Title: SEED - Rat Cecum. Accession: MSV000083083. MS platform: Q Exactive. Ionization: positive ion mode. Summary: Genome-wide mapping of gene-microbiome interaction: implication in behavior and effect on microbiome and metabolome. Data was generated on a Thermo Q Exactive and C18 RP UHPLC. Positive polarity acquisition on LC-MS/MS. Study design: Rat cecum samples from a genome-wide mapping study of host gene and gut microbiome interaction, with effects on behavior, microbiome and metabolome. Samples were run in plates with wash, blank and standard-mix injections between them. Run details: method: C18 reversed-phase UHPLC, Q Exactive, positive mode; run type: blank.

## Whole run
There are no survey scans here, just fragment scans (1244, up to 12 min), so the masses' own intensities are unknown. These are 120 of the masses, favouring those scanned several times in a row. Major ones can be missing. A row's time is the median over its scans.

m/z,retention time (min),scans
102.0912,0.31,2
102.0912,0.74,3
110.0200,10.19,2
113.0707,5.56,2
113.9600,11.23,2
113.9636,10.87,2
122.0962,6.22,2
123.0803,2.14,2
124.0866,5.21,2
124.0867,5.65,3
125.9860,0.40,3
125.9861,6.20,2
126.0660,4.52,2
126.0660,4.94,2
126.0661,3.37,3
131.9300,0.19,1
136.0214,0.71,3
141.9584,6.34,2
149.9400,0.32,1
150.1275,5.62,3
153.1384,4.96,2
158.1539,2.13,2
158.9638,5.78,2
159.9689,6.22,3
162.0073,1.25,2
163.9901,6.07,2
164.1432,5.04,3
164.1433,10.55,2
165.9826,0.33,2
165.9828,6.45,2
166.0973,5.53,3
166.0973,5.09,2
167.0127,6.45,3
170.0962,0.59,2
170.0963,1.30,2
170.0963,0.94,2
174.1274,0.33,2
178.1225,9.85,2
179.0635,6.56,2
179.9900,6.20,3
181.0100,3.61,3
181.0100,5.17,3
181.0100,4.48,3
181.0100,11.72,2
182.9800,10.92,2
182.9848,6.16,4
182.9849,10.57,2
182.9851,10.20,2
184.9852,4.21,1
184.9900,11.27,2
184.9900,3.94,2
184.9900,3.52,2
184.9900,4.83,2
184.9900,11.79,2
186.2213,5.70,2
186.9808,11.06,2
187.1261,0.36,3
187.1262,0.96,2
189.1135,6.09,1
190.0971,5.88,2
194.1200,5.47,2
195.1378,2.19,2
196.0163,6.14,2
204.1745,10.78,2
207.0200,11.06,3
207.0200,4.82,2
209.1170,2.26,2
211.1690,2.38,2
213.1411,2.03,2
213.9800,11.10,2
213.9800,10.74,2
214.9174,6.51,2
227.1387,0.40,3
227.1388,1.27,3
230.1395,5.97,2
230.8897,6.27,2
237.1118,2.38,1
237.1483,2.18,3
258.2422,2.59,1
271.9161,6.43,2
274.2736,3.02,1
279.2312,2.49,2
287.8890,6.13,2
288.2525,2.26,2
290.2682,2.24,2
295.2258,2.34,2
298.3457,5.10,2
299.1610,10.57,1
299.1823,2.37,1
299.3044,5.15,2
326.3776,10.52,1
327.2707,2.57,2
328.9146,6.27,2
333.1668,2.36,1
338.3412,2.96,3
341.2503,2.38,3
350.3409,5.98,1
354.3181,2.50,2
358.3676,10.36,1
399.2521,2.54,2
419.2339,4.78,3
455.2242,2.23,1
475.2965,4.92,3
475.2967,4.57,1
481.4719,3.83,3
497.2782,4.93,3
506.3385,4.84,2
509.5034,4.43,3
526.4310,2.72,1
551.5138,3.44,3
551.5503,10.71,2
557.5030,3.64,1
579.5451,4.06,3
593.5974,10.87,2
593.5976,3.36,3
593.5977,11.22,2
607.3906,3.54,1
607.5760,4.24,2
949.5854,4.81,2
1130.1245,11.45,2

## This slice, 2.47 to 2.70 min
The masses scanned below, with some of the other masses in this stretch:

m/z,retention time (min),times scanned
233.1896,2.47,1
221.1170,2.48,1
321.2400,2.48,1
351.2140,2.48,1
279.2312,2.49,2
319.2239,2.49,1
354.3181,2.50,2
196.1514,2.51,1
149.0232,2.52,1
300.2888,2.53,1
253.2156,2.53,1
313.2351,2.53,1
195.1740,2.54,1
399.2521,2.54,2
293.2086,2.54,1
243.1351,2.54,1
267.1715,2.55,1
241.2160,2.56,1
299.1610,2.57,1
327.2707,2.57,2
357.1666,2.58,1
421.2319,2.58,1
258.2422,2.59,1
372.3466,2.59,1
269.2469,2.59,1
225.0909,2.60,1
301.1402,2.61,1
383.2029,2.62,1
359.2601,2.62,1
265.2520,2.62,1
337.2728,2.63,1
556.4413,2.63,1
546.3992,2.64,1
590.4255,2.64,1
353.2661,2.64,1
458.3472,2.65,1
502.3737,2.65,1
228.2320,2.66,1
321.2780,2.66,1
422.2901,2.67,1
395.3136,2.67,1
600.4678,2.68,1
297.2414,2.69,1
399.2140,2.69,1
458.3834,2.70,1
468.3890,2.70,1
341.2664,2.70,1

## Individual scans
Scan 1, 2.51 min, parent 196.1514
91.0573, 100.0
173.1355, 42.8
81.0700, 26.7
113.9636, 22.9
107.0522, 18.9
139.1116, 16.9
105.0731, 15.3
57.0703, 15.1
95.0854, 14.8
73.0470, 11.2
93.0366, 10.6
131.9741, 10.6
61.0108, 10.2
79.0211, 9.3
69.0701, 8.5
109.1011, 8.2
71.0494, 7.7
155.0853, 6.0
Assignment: Formula: undetermined. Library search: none.

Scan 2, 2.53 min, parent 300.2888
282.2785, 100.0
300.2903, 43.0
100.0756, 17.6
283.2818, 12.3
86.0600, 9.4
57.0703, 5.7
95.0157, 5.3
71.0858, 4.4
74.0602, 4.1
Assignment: Tentative: SPB 18:1;O2 (C18H37NO2, [M+H]+). Belongs to sphingoid base.
Peaks: 300.2903 C18H38NO2+ precursor | 282.2785 C18H36NO+ (loss of H2O) | 71.0858 C5H11+ | 57.0703 C4H9+

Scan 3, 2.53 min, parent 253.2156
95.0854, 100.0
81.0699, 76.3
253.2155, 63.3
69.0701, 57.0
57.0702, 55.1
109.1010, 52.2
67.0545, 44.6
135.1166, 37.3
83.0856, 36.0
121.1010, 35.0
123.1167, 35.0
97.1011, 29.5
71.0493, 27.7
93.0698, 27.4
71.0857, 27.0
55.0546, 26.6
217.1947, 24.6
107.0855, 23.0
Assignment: Level 3: related to FA 18:1, with -C2H6 (-30.0470 Da). That gives C16H28O2 ([M+H]+).
Peaks: 253.2155 C16H29O2+ precursor | 217.1947 C16H25+ (loss of 2 H2O) | 135.1166 C10H15+ (loss of C6H14O2) | 123.1167 C9H15+ (loss of C7H14O2) | 121.1010 C9H13+ (loss of C7H16O2) | 109.1010 C8H13+ (loss of C8H16O2) | 107.0855 C8H11+ (loss of C8H18O2) | 97.1011 C7H13+ (loss of C9H16O2) | 95.0854 C7H11+ (loss of C9H18O2) | 93.0698 C7H9+ (loss of C9H20O2) | 83.0856 C6H11+ (loss of C10H18O2) | 81.0699 C6H9+ (loss of C10H20O2) | 71.0857 C5H11+ (loss of C11H18O2) | 71.0493 C4H7O+ (loss of C12H22O) | 69.0701 C5H9+ (loss of C11H20O2) | 67.0545 C5H7+ (loss of C11H22O2) | 57.0702 C4H9+ (loss of C12H20O2) | 55.0546 C4H7+ (loss of C12H22O2)

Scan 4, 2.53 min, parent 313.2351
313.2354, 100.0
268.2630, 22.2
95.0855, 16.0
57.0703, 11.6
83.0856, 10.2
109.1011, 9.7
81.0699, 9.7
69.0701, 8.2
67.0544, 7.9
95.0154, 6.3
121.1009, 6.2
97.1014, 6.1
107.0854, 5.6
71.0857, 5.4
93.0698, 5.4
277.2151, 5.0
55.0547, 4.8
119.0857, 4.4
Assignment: The ion is C18H33O4+.
Peaks: 313.2354 C18H33O4+ precursor | 277.2151 C18H29O2+ (loss of 2 H2O) | 121.1009 C9H13+ (loss of C9H20O4) | 119.0857 C9H11+ | 109.1011 C8H13+ | 107.0854 C8H11+ | 97.1014 C7H13+ | 95.0855 C7H11+ | 93.0698 C7H9+ | 83.0856 C6H11+ | 81.0699 C6H9+ | 71.0857 C5H11+ | 69.0701 C5H9+ | 67.0544 C5H7+ | 57.0703 C4H9+ | 55.0547 C4H7+

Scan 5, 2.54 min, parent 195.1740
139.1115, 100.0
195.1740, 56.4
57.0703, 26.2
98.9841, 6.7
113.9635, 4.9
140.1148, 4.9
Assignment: Likely formula C13H22O ([M+H]+, ion C13H23O+).
Peaks: 195.1740 C13H23O+ precursor | 139.1115 C9H15O+ (loss of C4H8) | 57.0703 C4H9+ (loss of C9H14O)

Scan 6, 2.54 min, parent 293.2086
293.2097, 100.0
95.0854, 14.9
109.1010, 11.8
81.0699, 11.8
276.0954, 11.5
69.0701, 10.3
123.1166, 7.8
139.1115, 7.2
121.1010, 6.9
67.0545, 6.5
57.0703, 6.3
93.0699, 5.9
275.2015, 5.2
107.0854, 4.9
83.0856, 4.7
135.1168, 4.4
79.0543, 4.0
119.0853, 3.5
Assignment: Low-mass fragments fit 139.1115 C9H15O+, 123.1166 C9H15+, 109.1010 C8H13+, 95.0854 C7H11+, 93.0699 C7H9+, 83.0856 C6H11+, 81.0699 C6H9+, 79.0543 C6H7+, 69.0701 C5H9+, 67.0545 C5H7+, 57.0703 C4H9+. Tentative formulas, best first: C16H30NaO3+ 0.13. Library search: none. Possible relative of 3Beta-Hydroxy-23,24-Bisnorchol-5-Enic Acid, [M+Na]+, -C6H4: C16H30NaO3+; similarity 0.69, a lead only.

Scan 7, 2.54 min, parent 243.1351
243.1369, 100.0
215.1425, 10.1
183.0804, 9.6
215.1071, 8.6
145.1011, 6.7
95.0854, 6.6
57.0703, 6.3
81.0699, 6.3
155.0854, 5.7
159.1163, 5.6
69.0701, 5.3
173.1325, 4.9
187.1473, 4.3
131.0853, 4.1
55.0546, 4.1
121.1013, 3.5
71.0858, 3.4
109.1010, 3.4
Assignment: Low-mass fragments fit 173.1325 C13H17+, 159.1163 C12H15+, 145.1011 C11H13+, 131.0853 C10H11+, 121.1013 C9H13+, 109.1010 C8H13+, 95.0854 C7H11+, 81.0699 C6H9+, 71.0858 C5H11+, 69.0701 C5H9+, 57.0703 C4H9+, 55.0546 C4H7+. Formula: undetermined. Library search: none.

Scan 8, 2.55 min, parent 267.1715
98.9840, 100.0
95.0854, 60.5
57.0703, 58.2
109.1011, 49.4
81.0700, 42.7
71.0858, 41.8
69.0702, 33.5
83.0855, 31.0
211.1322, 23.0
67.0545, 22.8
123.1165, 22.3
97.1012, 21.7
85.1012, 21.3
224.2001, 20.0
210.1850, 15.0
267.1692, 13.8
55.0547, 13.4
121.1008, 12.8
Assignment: Likely formula C12H27O4P ([M+H]+, ion C12H28O4P+). Class: Organic phosphoric acids and derivatives.
Candidates for C12H27O4P [M+H]+, with the chance of each: 0.22 Dodecyl dihydrogen phosphate, CCCCCCCCCCCCOP(=O)(O)O | 0.78 not listed
Peaks: 267.1692 C12H28O4P+ precursor | 123.1165 C9H15+ | 121.1008 C9H13+ | 109.1011 C8H13+ | 98.9840 H4O4P+ (loss of C12H24) | 97.1012 C7H13+ | 95.0854 C7H11+ | 85.1012 C6H13+ (loss of C6H15O4P) | 83.0855 C6H11+ | 81.0700 C6H9+ | 71.0858 C5H11+ (loss of C7H17O4P) | 69.0702 C5H9+ | 67.0545 C5H7+ | 57.0703 C4H9+ | 55.0547 C4H7+

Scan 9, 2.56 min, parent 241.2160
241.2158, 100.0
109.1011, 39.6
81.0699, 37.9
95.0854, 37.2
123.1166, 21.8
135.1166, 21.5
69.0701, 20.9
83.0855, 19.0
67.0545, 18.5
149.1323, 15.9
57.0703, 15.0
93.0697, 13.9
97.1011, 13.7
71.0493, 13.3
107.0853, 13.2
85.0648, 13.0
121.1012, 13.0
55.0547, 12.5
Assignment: Likely formula C15H28O2 ([M+H]+, ion C15H29O2+).
Peaks: 241.2158 C15H29O2+ precursor | 123.1166 C9H15+ (loss of C6H14O2) | 121.1012 C9H13+ | 109.1011 C8H13+ (loss of C7H16O2) | 107.0853 C8H11+ | 97.1011 C7H13+ (loss of C8H16O2) | 95.0854 C7H11+ (loss of C8H18O2) | 93.0697 C7H9+ | 85.0648 C5H9O+ (loss of C10H20O) | 83.0855 C6H11+ (loss of C9H18O2) | 81.0699 C6H9+ (loss of C9H20O2) | 71.0493 C4H7O+ (loss of C11H22O) | 69.0701 C5H9+ (loss of C10H20O2) | 67.0545 C5H7+ (loss of C10H22O2) | 57.0703 C4H9+ (loss of C11H20O2) | 55.0547 C4H7+ (loss of C11H22O2)

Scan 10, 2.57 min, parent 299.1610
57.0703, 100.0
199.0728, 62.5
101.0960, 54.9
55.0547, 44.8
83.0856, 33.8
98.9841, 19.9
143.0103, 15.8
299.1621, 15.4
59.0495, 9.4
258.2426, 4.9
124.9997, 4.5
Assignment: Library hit: Bis(2-butoxyethyl) hydrogen phosphate; C12H27O6P; [M+H]+; CCCCOCCOP(=O)(O)OCCOCCCC.
Peaks: 299.1621 C12H28O6P+ precursor | 199.0728 C6H16O5P+ (piece *OP(=O)(O)OCCOCCCC) | 143.0103 C2H8O5P+ (loss of C10H20O) | 101.0960 C6H13O+ (piece *CCOCCCC) | 98.9841 H4O4P+ | 83.0856 C6H11+ | 59.0495 C3H7O+ | 57.0703 C4H9+ (piece *CCCC) | 55.0547 C4H7+

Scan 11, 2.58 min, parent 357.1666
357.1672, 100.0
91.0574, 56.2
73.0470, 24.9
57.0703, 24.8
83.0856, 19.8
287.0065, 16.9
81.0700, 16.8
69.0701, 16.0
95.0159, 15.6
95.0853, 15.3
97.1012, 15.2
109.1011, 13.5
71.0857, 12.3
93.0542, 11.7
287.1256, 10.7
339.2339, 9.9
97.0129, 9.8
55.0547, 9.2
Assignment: Ion formula probably C19H26NaO5+.
Peaks: 357.1672 C19H26NaO5+ precursor | 287.1256 C15H20NaO4+ (loss of C4H6O) | 109.1011 C8H13+ | 97.1012 C7H13+ | 95.0853 C7H11+ | 93.0542 C3H9O3+ | 83.0856 C6H11+ | 81.0700 C6H9+ | 71.0857 C5H11+ | 69.0701 C5H9+ | 57.0703 C4H9+ | 55.0547 C4H7+

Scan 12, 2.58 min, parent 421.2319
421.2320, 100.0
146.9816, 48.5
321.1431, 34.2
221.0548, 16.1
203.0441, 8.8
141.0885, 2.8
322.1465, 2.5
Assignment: Likely formula C18H39O7P ([M+Na]+, ion C18H39NaO7P+). Class: Organic phosphoric acids and derivatives.
Peaks: 421.2320 C18H39NaO7P+ precursor | 321.1431 C12H27NaO6P+ (loss of C6H12O) | 221.0548 C6H15NaO5P+ | 203.0441 C6H13NaO4P+ | 146.9816 C2H5NaO4P+ | 141.0885 C6H14NaO2+

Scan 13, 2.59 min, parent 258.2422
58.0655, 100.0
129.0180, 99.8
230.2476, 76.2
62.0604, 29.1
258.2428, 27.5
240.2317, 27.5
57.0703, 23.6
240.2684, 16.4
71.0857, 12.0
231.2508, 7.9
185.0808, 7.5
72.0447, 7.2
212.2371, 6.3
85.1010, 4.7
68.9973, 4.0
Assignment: Likely formula C15H31NO2 ([M+H]+, ion C15H32NO2+). This scan alone may not settle the call.
Peaks: 258.2428 C15H32NO2+ precursor | 240.2317 C15H30NO+ (loss of H2O) | 230.2476 C14H32NO+ (loss of CO) | 212.2371 C14H30N+ (loss of CH2O2) | 85.1010 C6H13+ (loss of C9H19NO2) | 72.0447 C3H6NO+ (loss of C12H26O) | 71.0857 C5H11+ (loss of C10H21NO2) | 62.0604 C2H8NO+ (loss of C13H24O) | 58.0655 C3H8N+ | 57.0703 C4H9+

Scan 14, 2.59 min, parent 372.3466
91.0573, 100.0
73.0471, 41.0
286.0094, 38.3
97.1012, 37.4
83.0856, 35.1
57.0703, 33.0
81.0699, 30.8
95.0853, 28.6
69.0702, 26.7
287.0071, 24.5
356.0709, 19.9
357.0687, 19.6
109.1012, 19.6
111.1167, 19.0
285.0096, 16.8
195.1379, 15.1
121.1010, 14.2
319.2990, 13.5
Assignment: Low-mass fragments fit 121.1010 C9H13+, 111.1167 C8H15+, 109.1012 C8H13+, 97.1012 C7H13+, 95.0853 C7H11+, 83.0856 C6H11+, 81.0699 C6H9+, 69.0702 C5H9+, 57.0703 C4H9+. Formula: undetermined. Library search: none.

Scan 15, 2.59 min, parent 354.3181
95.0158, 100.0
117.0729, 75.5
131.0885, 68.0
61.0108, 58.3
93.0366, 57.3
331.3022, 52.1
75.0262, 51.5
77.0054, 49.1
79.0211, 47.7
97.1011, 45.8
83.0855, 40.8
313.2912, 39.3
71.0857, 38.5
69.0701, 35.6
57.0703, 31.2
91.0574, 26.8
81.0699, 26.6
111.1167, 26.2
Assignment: Low-mass fragments fit 111.1167 C8H15+, 97.1011 C7H13+, 83.0855 C6H11+, 81.0699 C6H9+, 71.0857 C5H11+, 69.0701 C5H9+, 57.0703 C4H9+. Formula: undetermined. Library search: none.

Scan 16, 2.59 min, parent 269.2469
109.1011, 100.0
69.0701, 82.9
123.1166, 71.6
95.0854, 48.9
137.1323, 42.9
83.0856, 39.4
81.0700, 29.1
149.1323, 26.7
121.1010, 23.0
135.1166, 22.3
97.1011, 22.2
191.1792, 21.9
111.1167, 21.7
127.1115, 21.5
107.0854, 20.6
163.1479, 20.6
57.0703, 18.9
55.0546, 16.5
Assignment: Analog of FA 18:1; mass difference -14.0157, -CH2. That gives C17H32O2 ([M+H]+). Most simply one CH2 fewer (demethylated form or lower homolog), position undetermined. The scaffold is a hypothesis.
Peaks: 191.1792 C14H23+ | 137.1323 C10H17+ (loss of C7H16O2) | 135.1166 C10H15+ | 127.1115 C8H15O+ (loss of C9H18O) | 123.1166 C9H15+ (loss of C8H18O2) | 121.1010 C9H13+ | 111.1167 C8H15+ (loss of C9H18O2) | 109.1011 C8H13+ (loss of C9H20O2) | 107.0854 C8H11+ | 97.1011 C7H13+ (loss of C10H20O2) | 95.0854 C7H11+ (loss of C10H22O2) | 83.0856 C6H11+ (loss of C11H22O2) | 81.0700 C6H9+ (loss of C11H24O2) | 69.0701 C5H9+ | 57.0703 C4H9+ | 55.0546 C4H7+

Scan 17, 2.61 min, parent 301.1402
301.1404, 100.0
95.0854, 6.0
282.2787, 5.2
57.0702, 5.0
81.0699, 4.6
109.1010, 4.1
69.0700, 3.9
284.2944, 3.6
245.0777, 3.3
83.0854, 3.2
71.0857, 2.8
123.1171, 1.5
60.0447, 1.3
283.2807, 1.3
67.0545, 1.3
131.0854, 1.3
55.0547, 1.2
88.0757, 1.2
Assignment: Likely formula C16H22O4 ([M+Na]+, ion C16H22NaO4+).
Peaks: 301.1404 C16H22NaO4+ precursor | 245.0777 C12H14NaO4+ (loss of C4H8) | 131.0854 C10H11+ (loss of C6H11NaO4) | 123.1171 C9H15+ (loss of C7H7NaO4) | 109.1010 C8H13+ (loss of C8H9NaO4) | 95.0854 C7H11+ | 83.0854 C6H11+ | 81.0699 C6H9+ | 71.0857 C5H11+ | 69.0700 C5H9+ | 67.0545 C5H7+ | 57.0702 C4H9+ | 55.0547 C4H7+

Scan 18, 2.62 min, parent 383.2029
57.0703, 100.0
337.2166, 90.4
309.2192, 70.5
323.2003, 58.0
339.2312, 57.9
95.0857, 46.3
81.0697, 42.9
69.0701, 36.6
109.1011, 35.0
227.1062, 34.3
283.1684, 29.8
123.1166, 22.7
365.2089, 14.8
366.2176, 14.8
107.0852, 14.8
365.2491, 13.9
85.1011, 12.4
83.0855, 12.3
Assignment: Low-mass fragments fit 123.1166 C9H15+, 109.1011 C8H13+, 107.0852 C8H11+, 95.0857 C7H11+, 85.1011 C6H13+, 83.0855 C6H11+, 81.0697 C6H9+, 69.0701 C5H9+, 57.0703 C4H9+. Formula: undetermined. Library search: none.

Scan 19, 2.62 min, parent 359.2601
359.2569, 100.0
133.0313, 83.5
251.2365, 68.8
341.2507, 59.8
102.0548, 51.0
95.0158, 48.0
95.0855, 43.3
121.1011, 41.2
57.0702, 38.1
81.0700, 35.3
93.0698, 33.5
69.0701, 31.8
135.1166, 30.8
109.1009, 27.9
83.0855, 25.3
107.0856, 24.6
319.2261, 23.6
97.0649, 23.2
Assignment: Neutral losses: H2O to 341.2507. Low-mass fragments fit 135.1166 C10H15+, 121.1011 C9H13+, 109.1009 C8H13+, 107.0856 C8H11+, 102.0548 C4H8NO2+, 97.0649 C6H9O+, 95.0855 C7H11+, 93.0698 C7H9+, 83.0855 C6H11+, 81.0700 C6H9+, 69.0701 C5H9+, 57.0702 C4H9+. Formula: undetermined. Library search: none.

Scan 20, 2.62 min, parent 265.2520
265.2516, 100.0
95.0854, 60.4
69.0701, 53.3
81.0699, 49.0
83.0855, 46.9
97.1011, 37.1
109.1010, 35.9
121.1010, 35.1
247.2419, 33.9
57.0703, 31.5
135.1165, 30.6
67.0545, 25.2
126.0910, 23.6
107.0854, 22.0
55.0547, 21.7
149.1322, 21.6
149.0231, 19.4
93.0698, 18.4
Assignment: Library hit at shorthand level: FA 18:1 | C18H34O2 | [M+H-H2O]+. Compound class: fatty acid.
Peaks: 265.2516 C18H33O+ precursor | 247.2419 C18H31+ (loss of H2O) | 149.1322 C11H17+ (loss of C7H16O) | 135.1165 C10H15+ (loss of C8H18O) | 121.1010 C9H13+ (loss of C9H20O) | 109.1010 C8H13+ (loss of C10H20O) | 107.0854 C8H11+ (loss of C10H22O) | 97.1011 C7H13+ (loss of C11H20O) | 95.0854 C7H11+ (loss of C11H22O) | 93.0698 C7H9+ (loss of C11H24O) | 83.0855 C6H11+ (loss of C12H22O) | 81.0699 C6H9+ (loss of C12H24O) | 69.0701 C5H9+ (loss of C13H24O) | 67.0545 C5H7+ (loss of C13H26O) | 57.0703 C4H9+ | 55.0547 C4H7+

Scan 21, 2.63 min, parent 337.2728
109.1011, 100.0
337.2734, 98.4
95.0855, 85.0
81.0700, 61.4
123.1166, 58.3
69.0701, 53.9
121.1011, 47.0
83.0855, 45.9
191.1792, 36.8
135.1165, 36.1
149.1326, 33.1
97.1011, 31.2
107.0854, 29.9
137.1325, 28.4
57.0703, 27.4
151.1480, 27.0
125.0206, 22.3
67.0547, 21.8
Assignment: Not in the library, but it fragments like FA 18:2 offset by +56.0262 = +C3H4O. That gives C21H36O3 ([M+H]+). The scaffold is a hypothesis.
Peaks: 337.2734 C21H37O3+ precursor | 151.1480 C11H19+ (loss of C10H18O3) | 149.1326 C11H17+ (loss of C10H20O3) | 137.1325 C10H17+ | 135.1165 C10H15+ | 123.1166 C9H15+ | 121.1011 C9H13+ | 109.1011 C8H13+ | 107.0854 C8H11+ | 97.1011 C7H13+ | 95.0855 C7H11+ | 83.0855 C6H11+ | 81.0700 C6H9+ | 69.0701 C5H9+ | 67.0547 C5H7+ | 57.0703 C4H9+

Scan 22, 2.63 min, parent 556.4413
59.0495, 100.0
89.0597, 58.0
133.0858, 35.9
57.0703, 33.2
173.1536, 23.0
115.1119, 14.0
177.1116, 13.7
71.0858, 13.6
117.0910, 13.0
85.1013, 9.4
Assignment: Likely formula C28H58O9 ([M+NH4]+, ion C28H62NO9+). Class: Organooxygen compounds.
Candidates for C28H58O9 [M+NH4]+, with the chance of each: 0.49 CCCCOCC(C)OCC(C)OCC(C)OCC(C)OCC(C)OCC(C)OCC(C)OCC(C)O | 0.08 CCCCOC(C)COC(C)COC(C)COC(C)COC(C)COC(C)COC(C)COC(C)CO | 0.43 not listed
Peaks: 177.1116 C8H17O4+ | 173.1536 C10H21O2+ | 133.0858 C6H13O3+ | 117.0910 C6H13O2+ | 115.1119 C7H15O+ | 89.0597 C4H9O2+ | 85.1013 C6H13+ | 71.0858 C5H11+ | 59.0495 C3H7O+ | 57.0703 C4H9+

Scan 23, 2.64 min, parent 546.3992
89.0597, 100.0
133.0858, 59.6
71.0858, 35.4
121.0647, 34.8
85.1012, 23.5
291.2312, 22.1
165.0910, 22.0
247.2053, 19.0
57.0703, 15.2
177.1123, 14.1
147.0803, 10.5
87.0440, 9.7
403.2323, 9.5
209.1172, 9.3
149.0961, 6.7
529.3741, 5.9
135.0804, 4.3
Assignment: [M+NH4]+ of C29H52O8; a weak lead is CCCCCCCCCc1ccc(OCCOCCOCCOCCOCCOCCOCCO)cc1 or something close to it. Class: Benzene and substituted derivatives.
Candidates for C29H52O8 [M+NH4]+, with the chance of each: 0.22 CCCCCCCCCc1ccc(OCCOCCOCCOCCOCCOCCOCCO)cc1 | 0.18 CCCCCCC(C)(C)c1ccc(OCCOCCOCCOCCOCCOCCOCCO)cc1 | 0.60 not listed
Peaks: 529.3741 C29H53O8+ (loss of NH3) | 403.2323 C20H35O8+ (loss of C9H21N) | 291.2312 C19H31O2+ | 247.2053 C17H27O+ | 209.1172 C12H17O3+ | 165.0910 C10H13O2+ | 149.0961 C10H13O+ | 147.0803 C10H11O+ | 135.0804 C9H11O+ | 121.0647 C8H9O+ | 87.0440 C4H7O2+ | 85.1012 C6H13+ | 71.0858 C5H11+ | 57.0703 C4H9+

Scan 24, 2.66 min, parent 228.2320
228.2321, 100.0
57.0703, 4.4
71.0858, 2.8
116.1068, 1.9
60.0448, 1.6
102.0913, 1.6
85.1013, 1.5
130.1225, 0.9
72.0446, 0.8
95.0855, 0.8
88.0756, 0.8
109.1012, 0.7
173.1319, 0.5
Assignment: Likely formula C14H29NO ([M+H]+, ion C14H30NO+).
Candidates for C14H29NO [M+H]+, with the chance of each: 0.11 N-dodecylacetamide, CCCCCCCCCCCCNC(C)=O | 0.03 Tetradecanamide, CCCCCCCCCCCCCC(N)=O | 0.86 not listed
Peaks: 228.2321 C14H30NO+ precursor | 130.1225 C7H16NO+ (loss of C7H14) | 116.1068 C6H14NO+ (loss of C8H16) | 109.1012 C8H13+ | 102.0913 C5H12NO+ (loss of C9H18) | 95.0855 C7H11+ | 88.0756 C4H10NO+ (loss of C10H20) | 85.1013 C6H13+ (loss of C8H17NO) | 72.0446 C3H6NO+ (loss of C11H24) | 71.0858 C5H11+ (loss of C9H19NO) | 60.0448 C2H6NO+ (loss of C12H24) | 57.0703 C4H9+ (loss of C10H21NO)

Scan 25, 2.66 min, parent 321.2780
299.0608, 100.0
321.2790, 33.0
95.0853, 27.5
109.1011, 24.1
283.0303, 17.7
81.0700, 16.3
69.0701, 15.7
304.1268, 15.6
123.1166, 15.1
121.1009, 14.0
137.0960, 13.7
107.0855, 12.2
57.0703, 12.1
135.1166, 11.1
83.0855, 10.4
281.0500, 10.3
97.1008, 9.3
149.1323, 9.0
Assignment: Low-mass fragments fit 149.1323 C11H17+, 137.0960 C9H13O+, 135.1166 C10H15+, 123.1166 C9H15+, 121.1009 C9H13+, 109.1011 C8H13+, 107.0855 C8H11+, 97.1008 C7H13+, 95.0853 C7H11+, 83.0855 C6H11+, 81.0700 C6H9+, 69.0701 C5H9+, 57.0703 C4H9+. Formula: undetermined. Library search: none.

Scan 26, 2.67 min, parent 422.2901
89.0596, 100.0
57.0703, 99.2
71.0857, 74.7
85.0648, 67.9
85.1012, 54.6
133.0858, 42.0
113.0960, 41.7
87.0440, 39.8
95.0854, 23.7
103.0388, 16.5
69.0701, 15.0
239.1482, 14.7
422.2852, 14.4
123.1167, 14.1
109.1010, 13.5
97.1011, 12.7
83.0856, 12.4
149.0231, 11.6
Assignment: Ion formula probably C24H40NO5+.
Peaks: 422.2852 C24H40NO5+ precursor | 149.0231 C8H5O3+ | 123.1167 C9H15+ | 113.0960 C7H13O+ | 109.1010 C8H13+ | 103.0388 C4H7O3+ | 97.1011 C7H13+ | 95.0854 C7H11+ | 87.0440 C4H7O2+ | 85.1012 C6H13+ | 85.0648 C5H9O+ | 83.0856 C6H11+ | 71.0857 C5H11+ | 69.0701 C5H9+ | 57.0703 C4H9+

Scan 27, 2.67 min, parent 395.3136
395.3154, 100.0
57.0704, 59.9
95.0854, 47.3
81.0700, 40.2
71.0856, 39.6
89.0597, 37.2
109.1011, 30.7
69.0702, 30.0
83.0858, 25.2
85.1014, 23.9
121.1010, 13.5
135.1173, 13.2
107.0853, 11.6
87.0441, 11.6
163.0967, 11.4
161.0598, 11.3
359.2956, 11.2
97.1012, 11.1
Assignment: Low-mass fragments fit 135.1173 C10H15+, 121.1010 C9H13+, 109.1011 C8H13+, 107.0853 C8H11+, 97.1012 C7H13+, 95.0854 C7H11+, 89.0597 C4H9O2+, 87.0441 C4H7O2+, 85.1014 C6H13+, 83.0858 C6H11+, 81.0700 C6H9+, 71.0856 C5H11+, 69.0702 C5H9+, 57.0704 C4H9+. Commonly read as 89.0597 (polyethylene glycol unit), though other structures fit. Formula: undetermined. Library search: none.

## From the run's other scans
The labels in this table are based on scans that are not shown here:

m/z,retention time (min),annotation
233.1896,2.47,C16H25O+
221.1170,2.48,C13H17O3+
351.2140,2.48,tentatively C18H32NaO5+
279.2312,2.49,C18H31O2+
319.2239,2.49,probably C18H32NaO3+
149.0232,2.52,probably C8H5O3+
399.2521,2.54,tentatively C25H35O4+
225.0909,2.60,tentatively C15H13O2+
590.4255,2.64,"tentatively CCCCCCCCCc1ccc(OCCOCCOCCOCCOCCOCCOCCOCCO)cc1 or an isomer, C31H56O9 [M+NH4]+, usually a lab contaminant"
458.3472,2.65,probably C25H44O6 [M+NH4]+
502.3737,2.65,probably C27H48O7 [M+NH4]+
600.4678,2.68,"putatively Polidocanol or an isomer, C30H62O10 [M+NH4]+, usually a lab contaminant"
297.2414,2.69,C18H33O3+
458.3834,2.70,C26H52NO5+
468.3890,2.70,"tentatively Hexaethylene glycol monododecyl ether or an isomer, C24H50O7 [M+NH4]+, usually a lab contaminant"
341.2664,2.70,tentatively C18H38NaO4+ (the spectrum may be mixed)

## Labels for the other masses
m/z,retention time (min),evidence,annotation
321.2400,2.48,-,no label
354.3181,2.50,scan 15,no label
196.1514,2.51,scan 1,no label
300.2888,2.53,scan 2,"tentatively SPB 18:1;O2 or an isomer, C18H37NO2 [M+H]+"
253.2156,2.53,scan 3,probably C16H28O2 [M+H]+
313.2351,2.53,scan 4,C18H33O4+
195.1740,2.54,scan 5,probably C13H22O [M+H]+
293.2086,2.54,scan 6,no label
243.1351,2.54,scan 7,no label
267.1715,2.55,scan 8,probably C12H27O4P [M+H]+
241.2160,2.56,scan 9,probably C15H28O2 [M+H]+
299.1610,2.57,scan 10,"putatively Bis(2-butoxyethyl) hydrogen phosphate, C12H27O6P [M+H]+, usually a lab contaminant"
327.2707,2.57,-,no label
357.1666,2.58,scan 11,tentatively C19H26NaO5+
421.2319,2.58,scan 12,probably C18H39O7P [M+Na]+
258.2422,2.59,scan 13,probably C15H31NO2 [M+H]+
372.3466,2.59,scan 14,no label
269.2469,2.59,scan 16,probably C17H32O2 [M+H]+
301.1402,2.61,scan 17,probably C16H22O4 [M+Na]+
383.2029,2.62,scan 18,no label
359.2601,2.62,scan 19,no label
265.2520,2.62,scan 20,"putatively FA 18:1, C18H34O2 [M+H-H2O]+"
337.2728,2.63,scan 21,probably C21H36O3 [M+H]+
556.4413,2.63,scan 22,probably C28H58O9 [M+NH4]+
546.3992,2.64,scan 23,"tentatively CCCCCCCCCc1ccc(OCCOCCOCCOCCOCCOCCOCCO)cc1 or an isomer, C29H52O8 [M+NH4]+, usually a lab contaminant"
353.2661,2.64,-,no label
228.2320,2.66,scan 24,probably C14H29NO [M+H]+
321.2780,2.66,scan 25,no label
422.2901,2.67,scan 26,tentatively C24H40NO5+
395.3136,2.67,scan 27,no label
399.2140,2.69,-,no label